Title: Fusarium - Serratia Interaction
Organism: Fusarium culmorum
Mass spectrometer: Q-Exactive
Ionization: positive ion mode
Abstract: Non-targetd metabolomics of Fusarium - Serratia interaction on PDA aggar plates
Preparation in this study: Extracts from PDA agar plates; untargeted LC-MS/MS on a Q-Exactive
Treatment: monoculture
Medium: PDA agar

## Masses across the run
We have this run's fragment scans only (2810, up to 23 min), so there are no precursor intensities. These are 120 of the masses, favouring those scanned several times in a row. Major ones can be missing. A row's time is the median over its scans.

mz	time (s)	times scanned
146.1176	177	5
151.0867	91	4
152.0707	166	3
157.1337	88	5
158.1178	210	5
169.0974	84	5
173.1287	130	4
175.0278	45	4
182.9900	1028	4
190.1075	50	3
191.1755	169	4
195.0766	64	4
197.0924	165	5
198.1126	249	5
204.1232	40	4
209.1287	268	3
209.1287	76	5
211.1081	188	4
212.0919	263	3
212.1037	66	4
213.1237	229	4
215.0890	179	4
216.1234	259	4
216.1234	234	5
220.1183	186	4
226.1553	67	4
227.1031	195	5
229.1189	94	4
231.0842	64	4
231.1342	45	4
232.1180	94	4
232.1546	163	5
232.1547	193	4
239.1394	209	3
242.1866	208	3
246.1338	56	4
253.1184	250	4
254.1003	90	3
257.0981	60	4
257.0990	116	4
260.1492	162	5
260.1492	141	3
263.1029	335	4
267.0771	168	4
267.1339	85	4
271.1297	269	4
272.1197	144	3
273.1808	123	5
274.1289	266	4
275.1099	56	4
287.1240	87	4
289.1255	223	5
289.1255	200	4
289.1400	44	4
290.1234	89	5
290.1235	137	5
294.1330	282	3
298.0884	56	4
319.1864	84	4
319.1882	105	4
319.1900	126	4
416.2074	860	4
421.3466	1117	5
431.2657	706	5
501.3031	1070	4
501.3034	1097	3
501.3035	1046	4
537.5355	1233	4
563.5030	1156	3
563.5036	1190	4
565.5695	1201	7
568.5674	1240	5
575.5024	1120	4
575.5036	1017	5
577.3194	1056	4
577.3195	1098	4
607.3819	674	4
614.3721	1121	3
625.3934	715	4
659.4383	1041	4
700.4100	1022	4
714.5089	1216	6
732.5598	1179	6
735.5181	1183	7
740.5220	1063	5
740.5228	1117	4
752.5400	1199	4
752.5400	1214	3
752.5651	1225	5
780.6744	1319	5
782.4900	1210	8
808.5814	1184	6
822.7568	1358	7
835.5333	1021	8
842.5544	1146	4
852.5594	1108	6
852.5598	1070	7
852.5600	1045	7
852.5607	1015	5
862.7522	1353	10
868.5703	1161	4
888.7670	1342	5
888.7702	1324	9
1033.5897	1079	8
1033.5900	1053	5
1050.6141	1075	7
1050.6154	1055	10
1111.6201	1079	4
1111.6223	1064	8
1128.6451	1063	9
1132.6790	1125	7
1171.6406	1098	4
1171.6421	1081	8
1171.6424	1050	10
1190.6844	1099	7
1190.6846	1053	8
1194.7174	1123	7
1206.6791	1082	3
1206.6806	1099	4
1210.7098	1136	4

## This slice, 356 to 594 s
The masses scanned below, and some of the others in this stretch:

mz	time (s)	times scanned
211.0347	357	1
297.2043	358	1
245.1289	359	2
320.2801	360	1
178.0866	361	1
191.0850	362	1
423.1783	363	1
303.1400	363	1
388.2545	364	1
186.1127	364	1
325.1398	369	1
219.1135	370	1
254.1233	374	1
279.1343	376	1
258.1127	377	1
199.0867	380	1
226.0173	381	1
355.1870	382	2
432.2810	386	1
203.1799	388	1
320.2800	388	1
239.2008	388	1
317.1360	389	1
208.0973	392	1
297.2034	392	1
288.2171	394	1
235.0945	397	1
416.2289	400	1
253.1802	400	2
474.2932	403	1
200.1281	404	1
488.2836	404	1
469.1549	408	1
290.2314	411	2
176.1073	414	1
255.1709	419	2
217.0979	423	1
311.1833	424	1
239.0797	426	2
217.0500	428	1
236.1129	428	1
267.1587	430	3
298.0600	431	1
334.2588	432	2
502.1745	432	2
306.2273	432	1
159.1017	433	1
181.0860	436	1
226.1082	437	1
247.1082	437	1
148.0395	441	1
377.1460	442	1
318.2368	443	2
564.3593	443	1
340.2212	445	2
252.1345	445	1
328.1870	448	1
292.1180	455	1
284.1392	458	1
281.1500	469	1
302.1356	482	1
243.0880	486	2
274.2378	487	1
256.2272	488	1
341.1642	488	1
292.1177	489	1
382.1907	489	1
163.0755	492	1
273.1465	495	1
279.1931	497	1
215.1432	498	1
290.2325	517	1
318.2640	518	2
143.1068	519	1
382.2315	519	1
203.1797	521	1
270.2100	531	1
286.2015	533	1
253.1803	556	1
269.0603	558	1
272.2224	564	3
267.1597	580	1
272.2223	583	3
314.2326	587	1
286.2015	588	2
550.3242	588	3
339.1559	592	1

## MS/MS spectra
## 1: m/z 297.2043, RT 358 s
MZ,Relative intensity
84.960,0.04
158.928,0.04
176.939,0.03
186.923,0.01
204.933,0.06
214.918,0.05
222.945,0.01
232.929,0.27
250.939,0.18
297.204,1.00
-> Likely inorganic or metal-containing ion.

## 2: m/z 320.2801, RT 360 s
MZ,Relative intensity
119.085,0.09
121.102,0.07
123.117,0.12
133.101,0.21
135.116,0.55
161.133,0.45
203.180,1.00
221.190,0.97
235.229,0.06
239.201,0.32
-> Assigned product ions: 221.190 C15H25O+, 203.180 C15H23+, 161.133 C12H17+, 135.116 C10H15+. Ion formula probably C17H38NO4+.

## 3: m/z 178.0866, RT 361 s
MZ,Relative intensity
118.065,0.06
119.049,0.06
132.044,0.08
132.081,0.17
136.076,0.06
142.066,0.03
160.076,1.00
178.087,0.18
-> Assigned ions: 160.076 C10H10NO+, 132.081 C9H10N+. Ion C10H12NO2+, likely [M+H]+ of C10H11NO2; structure open.
Ranked candidates for C10H11NO2 [M+H]+:
  3-(2-hydroxyethyl)-1,3-dihydroindol-2-one, O=C1Nc2ccccc2C1CCO (0.09)
  3-hydroxy-1,3,4,5-tetrahydro-1-benzazepin-2-one, O=C1Nc2ccccc2CCC1O (0.08)
  3a-Hydroxyfuroindoline, OC12CCOC1Nc1ccccc12 (0.04)
  CC1c2ccccc2NC(=O)C1O (in silico) (0.03)
  none of these (0.76)

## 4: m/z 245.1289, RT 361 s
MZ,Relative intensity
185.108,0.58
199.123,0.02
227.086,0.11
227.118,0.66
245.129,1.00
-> Fragment formulas: 227.118 C14H15N2O+, 185.108 C12H13N2+. Ion C14H17N2O2+, likely [M+H]+ of C14H16N2O2; structure open.
Ranked candidates for C14H16N2O2 [M+H]+:
  3-[2-(2-phenylethyl)-1H-imidazol-5-yl]propanoic acid, O=C(O)CCc1cnc(CCc2ccccc2)[nH]1 (0.05)
  3-(4-benzyl-5-methyl-1H-imidazol-2-yl)propanoic acid, Cc1[nH]c(CCC(=O)O)nc1Cc1ccccc1 (0.05)
  none of these (0.90)

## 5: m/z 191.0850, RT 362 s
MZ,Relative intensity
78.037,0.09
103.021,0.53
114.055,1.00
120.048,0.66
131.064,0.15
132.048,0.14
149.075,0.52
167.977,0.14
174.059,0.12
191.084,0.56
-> Assigned product ions: 120.048 C4H10NOS+, 114.055 C5H8NO2+. The ion is C7H15N2O2S+. Likely class: Carboxylic acids and derivatives.

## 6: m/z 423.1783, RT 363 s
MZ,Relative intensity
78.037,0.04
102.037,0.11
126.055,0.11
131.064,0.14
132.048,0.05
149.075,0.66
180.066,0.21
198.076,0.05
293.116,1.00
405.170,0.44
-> Assigned ions: 405.170 C17H29N2O7S+, 293.116 C11H21N2O5S+, 180.066 C9H10NO3+, 149.075 C5H13N2OS+, 131.064 C5H11N2S+, 102.037 C4H8NS+. Ion C17H31N2O8S+, likely [M+H]+ of C17H30N2O8S; structure open.
Ranked candidates for C17H30N2O8S [M+H]+:
  CC(C)(CO)C(O)C(=O)NCCC(=O)NCCSC(=O)CC(O)CCC(=O)O (0.11)
  CC(O)(CC(=O)O)CC(=O)SCCNC(=O)CCNC(=O)C(O)C(C)(C)CO (in silico) (0.05)
  none of these (0.84)

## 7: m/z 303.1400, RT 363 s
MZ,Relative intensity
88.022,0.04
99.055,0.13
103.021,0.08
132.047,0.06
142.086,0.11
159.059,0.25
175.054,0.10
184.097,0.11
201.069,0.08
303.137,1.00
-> Peaks explained: 184.097 C9H14NO3+, 159.059 C6H11N2OS+, 142.086 C7H12NO2+, 99.055 C4H7N2O+. Ion C13H23N2O4S+, likely [M+H]+ of C13H22N2O4S; structure open.

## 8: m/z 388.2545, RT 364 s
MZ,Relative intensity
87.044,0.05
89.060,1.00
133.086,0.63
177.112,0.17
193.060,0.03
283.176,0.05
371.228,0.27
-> Fragment formulas: 371.228 C16H35O9+, 133.086 C6H13O3+, 89.060 C4H9O2+. Best structure, with high confidence: Octaethylene glycol, OCCOCCOCCOCCOCCOCCOCCOCCO (C16H34O9, [M+NH4]+). Likely class: Organooxygen compounds.
Ranked candidates for C16H34O9 [M+NH4]+:
  Octaethylene glycol, OCCOCCOCCOCCOCCOCCOCCOCCO (0.91)
  none of these (0.09)

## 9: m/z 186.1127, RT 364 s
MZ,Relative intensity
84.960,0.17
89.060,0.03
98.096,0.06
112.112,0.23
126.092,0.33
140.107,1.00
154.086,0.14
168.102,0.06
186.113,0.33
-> Peaks explained: 140.107 C8H14NO+, 126.092 C7H12NO+, 112.112 C7H14N+. The ion is C9H16NO3+.

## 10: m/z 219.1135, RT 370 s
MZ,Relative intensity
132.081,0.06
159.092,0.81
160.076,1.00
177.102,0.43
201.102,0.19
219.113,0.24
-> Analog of C5:0 Serotonin (CCCCC(=O)NCCc1c[nH]c2ccc(O)cc12); mass difference -42.0470, -C3H6. 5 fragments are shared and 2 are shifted. Likely C12H14N2O2, observed as [M+H]+.

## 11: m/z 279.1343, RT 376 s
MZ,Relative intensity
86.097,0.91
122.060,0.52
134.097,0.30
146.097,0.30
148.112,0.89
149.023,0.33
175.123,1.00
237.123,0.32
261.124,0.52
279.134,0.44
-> Fragment formulas: 175.123 C11H15N2+, 148.112 C10H14N+, 86.097 C5H12N+. Ion formula probably C14H19N2O4+.

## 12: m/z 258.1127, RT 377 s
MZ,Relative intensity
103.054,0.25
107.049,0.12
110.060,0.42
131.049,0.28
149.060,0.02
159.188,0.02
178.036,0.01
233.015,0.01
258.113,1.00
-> Fragments: 131.049 C9H7O+, 110.060 C6H8NO+, 103.054 C8H7+. The ion is C15H16NO3+.

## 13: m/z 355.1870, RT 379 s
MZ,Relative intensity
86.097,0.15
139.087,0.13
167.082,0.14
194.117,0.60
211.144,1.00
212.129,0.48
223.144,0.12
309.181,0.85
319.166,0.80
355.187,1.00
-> Ion C17H27N2O6+, likely [M+H]+ of C17H26N2O6; structure open.
Ranked candidates for C17H26N2O6 [M+H]+:
  CC(C)CC1C(=O)N2CCCC2C2(O)OC(C(=O)O)(C(C)C)C(=O)N12 (0.27)
  none of these (0.73)

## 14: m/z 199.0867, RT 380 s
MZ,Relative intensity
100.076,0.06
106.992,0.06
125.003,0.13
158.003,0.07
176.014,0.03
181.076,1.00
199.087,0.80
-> Ion C12H11N2O+, likely [M+H]+ of C12H10N2O; structure open.
Ranked candidates for C12H10N2O [M+H]+:
  OCc1nccc2c1[nH]c1ccccc12 (0.07)
  9H-pyrido[3,4-b]indol-3-ylmethanol, OCc1cc2c(cn1)[nH]c1ccccc12 (0.05)
  4-Nitrosodiphenylamine, O=Nc1ccc(Nc2ccccc2)cc1 (0.03)
  none of these (0.85)

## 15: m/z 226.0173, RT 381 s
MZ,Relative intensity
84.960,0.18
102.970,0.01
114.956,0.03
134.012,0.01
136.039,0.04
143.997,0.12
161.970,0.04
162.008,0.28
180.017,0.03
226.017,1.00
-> Probably not a sample metabolite as such: calcium adduct ion, CaC3H12N3O4S+.

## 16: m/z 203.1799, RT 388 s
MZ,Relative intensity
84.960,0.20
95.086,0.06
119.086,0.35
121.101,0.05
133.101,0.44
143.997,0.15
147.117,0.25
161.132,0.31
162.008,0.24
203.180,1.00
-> Peaks explained: 161.132 C12H17+, 133.101 C10H13+, 119.086 C9H11+. The ion is C15H23+.
Ranked candidates for C15H24O [M+H-H2O]+:
  CC(C)C1=CC2=C(CCC2(C)O)C(C)CC1 (0.07)
  CC1CCC=C2C(O)CC3C(C3(C)C)C21C (0.03)
  none of these (0.90)

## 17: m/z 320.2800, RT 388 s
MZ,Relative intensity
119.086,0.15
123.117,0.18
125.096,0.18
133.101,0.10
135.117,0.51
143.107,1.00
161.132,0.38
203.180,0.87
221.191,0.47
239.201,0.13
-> Assigned product ions: 203.180 C15H23+, 143.107 C8H15O2+. Ion formula probably C17H38NO4+.

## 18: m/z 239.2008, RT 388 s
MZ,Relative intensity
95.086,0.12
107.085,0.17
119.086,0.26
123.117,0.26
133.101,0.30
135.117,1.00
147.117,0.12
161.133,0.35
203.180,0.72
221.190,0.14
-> Fragment formulas: 203.180 C15H23+, 135.117 C10H15+. The ion is C15H27O2+.

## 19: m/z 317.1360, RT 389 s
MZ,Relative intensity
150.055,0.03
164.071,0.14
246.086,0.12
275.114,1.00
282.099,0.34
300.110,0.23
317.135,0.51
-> Precursor loses NH3 to 300.110, H2O + NH3 to 282.099. Ranked ion formulas (unconfirmed): C14H25N2O2S2+ 0.34. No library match.

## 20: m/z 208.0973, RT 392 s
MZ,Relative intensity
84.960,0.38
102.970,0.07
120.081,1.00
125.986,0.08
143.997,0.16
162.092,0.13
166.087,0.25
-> Assigned product ions: 166.087 C9H12NO2+, 162.092 C10H12NO+, 120.081 C8H10N+. Best structure, with high confidence: N-acetylphenylalanine, CC(=O)NC(Cc1ccccc1)C(=O)O (C11H13NO3, [M+H]+). Likely class: Carboxylic acids and derivatives.
Ranked candidates for C11H13NO3 [M+H]+:
  N-acetylphenylalanine, CC(=O)NC(Cc1ccccc1)C(=O)O (0.93)
  none of these (0.07)

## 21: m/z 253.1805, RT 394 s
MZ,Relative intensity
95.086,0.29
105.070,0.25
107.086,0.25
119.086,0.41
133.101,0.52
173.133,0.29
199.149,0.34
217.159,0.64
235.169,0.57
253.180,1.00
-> Precursor loses H2O to 235.169, 2 H2O to 217.159, 3 H2O to 199.149. Small ions: 133.101 C10H13+, 119.086 C9H11+, 107.086 C8H11+, 105.070 C8H9+, 95.086 C7H11+. No confident formula. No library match.

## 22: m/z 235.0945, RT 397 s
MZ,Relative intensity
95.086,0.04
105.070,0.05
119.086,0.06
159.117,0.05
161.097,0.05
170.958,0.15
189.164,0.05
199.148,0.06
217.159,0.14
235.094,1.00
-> Ion formula probably C11H16NaO4+. The call may need more than this one scan.

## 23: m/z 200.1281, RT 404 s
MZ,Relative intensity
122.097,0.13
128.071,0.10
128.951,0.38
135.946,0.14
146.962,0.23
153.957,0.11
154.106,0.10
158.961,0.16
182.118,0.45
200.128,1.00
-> Precursor loses H2O to 182.118. Assigned ions: 182.118 C10H16NO2+, 128.071 C6H10NO2+, 122.097 C8H12N+. The ion is C10H18NO3+.

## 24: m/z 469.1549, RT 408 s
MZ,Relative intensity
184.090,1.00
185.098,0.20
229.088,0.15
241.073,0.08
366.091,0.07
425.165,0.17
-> Precursor loses CO2 to 425.165. Ranked ion formulas (unconfirmed): C23H25N4O5S+ 0.12. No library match.

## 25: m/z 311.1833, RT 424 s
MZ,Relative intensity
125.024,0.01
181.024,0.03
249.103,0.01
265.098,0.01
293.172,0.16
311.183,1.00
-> Precursor loses H2O to 293.172. Assigned product ions: 293.172 C15H26NaO4+, 125.024 C6H5O3+. Ion formula probably C15H28NaO5+.

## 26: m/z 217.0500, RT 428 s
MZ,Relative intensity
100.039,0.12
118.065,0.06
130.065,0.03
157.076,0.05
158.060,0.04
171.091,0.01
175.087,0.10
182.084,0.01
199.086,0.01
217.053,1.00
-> Small ions: 100.039 C4H6NO2+. No confident formula. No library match.

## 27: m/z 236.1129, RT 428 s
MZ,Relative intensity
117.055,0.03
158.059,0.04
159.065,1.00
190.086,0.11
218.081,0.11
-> [M+NH4]+ of C9H14O6; best candidate, uncertain: triacetin, CC(=O)OCC(COC(C)=O)OC(C)=O.
Ranked candidates for C9H14O6 [M+NH4]+:
  triacetin, CC(=O)OCC(COC(C)=O)OC(C)=O (0.61)
  none of these (0.39)

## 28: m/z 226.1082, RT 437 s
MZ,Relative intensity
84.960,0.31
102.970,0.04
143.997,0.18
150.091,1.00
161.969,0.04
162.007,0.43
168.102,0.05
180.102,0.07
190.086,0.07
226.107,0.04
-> Peaks explained: 190.086 C11H12NO2+, 180.102 C10H14NO2+, 150.091 C9H12NO+. Ion C11H16NO4+, likely [M+H]+ of C11H15NO4; structure open.
Ranked candidates for C11H15NO4 [M+H]+:
  O=C(O)CCCCn1cccc1C(=O)CO (in silico) (0.15)
  none of these (0.85)

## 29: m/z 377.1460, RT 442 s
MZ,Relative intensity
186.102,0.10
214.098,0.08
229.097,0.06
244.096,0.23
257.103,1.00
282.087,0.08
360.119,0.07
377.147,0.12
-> Assigned ions: 257.103 C13H13N4O2+, 214.098 C12H12N3O+, 186.102 C11H12N3+. [M+H]+ of C17H20N4O6, probably Riboflavin, Cc1cc2nc3c(=O)[nH]c(=O)nc-3n(CC(O)C(O)C(O)CO)c2cc1C. Likely class: Pteridines and derivatives.
Ranked candidates for C17H20N4O6 [M+H]+:
  Riboflavin, Cc1cc2nc3c(=O)[nH]c(=O)nc-3n(CC(O)C(O)C(O)CO)c2cc1C (0.81)
  none of these (0.19)

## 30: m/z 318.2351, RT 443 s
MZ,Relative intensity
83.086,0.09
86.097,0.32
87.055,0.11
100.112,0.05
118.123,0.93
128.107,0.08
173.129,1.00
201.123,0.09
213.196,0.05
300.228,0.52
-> Small ions: 118.123 C6H16NO+, 87.055 C3H7N2O+, 86.097 C5H12N+, 83.086 C6H11+. Possible markers: 86.097 (leucine or isoleucine immonium). No confident formula. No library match.

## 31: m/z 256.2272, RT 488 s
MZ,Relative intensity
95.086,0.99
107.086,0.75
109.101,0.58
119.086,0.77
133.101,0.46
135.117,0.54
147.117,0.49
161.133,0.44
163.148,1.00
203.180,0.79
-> Assigned product ions: 203.180 C15H23+, 163.148 C12H19+, 119.086 C9H11+, 109.101 C8H13+, 107.086 C8H11+, 95.086 C7H11+. Ion C15H30NO2+, likely [M+NH4]+ of C15H26O2; structure open.

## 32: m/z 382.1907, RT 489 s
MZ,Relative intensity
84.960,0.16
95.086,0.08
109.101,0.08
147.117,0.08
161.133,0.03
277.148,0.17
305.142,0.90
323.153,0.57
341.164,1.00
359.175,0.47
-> Small ions: 147.117 C11H15+, 109.101 C8H13+, 95.086 C7H11+. Ranked ion formulas (unconfirmed): C16H32NO7S+ 0.22. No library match.

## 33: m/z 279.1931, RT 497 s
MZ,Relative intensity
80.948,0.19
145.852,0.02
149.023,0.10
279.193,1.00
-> Ion formula probably C15H28NaO3+. This ion alone may not settle the call.

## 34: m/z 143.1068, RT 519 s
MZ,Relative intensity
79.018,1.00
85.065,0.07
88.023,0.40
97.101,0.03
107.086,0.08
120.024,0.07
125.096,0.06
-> Fragment formulas: 107.086 C8H11+, 85.065 C5H9O+. Ion C8H15O2+, likely [M+H]+ of C8H14O2; structure open. Some main peaks are unassigned, so the spectrum may be mixed.

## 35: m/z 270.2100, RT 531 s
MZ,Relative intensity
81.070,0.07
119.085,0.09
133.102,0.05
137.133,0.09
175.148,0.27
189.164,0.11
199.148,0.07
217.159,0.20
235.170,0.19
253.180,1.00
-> No confident formula. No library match.

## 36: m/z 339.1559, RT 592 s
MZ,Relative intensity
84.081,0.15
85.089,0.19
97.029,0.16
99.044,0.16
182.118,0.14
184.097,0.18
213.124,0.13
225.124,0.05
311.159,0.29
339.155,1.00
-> Fragments: 184.097 C9H14NO3+, 99.044 C5H7O2+, 97.029 C5H5O2+, 84.081 C5H10N+. Ion formula probably C16H23N2O6+.

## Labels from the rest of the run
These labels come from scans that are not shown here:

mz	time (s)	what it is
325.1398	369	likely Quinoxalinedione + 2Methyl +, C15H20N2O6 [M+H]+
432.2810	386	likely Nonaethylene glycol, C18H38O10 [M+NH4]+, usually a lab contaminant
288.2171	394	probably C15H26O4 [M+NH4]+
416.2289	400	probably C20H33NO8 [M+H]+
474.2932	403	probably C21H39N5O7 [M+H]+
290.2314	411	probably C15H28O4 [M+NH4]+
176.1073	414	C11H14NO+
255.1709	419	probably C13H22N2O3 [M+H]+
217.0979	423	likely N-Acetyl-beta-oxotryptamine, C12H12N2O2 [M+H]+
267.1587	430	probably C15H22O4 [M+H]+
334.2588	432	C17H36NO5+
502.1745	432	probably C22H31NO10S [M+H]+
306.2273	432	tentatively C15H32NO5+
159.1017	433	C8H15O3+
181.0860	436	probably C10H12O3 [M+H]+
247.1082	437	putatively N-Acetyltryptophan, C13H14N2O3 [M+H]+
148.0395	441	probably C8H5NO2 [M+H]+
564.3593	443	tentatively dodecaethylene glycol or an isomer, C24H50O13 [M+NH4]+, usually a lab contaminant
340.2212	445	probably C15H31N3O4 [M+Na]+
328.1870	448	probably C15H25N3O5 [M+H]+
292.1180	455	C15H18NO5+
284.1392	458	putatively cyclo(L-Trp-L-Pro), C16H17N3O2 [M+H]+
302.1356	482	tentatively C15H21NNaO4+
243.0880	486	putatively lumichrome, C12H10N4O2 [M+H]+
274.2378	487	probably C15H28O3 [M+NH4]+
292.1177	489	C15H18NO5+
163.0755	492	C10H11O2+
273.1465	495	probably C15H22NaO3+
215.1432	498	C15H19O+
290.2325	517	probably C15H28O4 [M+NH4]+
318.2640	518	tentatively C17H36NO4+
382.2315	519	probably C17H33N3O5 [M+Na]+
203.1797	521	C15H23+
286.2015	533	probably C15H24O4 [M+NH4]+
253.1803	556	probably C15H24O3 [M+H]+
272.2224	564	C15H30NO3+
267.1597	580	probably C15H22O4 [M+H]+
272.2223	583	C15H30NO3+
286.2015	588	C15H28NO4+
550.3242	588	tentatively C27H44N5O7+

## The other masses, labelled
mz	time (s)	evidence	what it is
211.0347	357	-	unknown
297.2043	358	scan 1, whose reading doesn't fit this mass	unknown
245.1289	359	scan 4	probably C14H16N2O2 [M+H]+
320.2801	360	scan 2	tentatively C17H38NO4+
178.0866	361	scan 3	probably C10H11NO2 [M+H]+
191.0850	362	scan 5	C7H15N2O2S+
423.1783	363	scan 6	probably C17H30N2O8S [M+H]+
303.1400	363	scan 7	probably C13H22N2O4S [M+H]+
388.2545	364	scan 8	Octaethylene glycol, C16H34O9 [M+NH4]+, usually a lab contaminant
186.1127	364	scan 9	C9H16NO3+
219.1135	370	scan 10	probably C12H14N2O2 [M+H]+
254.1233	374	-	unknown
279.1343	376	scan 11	tentatively C14H19N2O4+
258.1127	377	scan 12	C15H16NO3+
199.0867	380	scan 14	probably C12H10N2O [M+H]+
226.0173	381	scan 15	probably a calcium adduct ion
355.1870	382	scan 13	probably C17H26N2O6 [M+H]+
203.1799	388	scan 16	C15H23+
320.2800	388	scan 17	tentatively C17H38NO4+
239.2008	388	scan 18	C15H27O2+
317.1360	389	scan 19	unknown
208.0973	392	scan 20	N-acetylphenylalanine, C11H13NO3 [M+H]+
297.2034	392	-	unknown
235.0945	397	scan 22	tentatively C11H16NaO4+
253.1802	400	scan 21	unknown
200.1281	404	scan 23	probably C10H18NO3+
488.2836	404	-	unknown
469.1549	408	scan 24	unknown
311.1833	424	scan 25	tentatively C15H28NaO5+
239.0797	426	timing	probably [M+Na]+ of the molecule that gives 217.0979 (likely N-Acetyl-beta-oxotryptamine)
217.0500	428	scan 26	unknown
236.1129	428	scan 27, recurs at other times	tentatively triacetin, C9H14O6 [M+NH4]+ (perhaps background, or a peak's tail)
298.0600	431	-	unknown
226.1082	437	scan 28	probably C11H15NO4 [M+H]+
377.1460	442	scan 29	likely Riboflavin, C17H20N4O6 [M+H]+
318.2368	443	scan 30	unknown
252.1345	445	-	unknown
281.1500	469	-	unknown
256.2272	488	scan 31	probably C15H26O2 [M+NH4]+
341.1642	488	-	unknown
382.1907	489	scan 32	unknown
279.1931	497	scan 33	tentatively C15H28NaO3+
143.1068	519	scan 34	probably C8H14O2 [M+H]+ (the spectrum may be mixed)
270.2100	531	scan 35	unknown
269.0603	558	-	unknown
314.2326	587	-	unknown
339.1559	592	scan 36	tentatively C16H23N2O6+

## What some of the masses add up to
- At 423 s, 2 masses probably come from one molecule, likely N-Acetyl-beta-oxotryptamine (C12H12N2O2): 217.0979 [M+H]+ and 239.0797 [M+Na]+.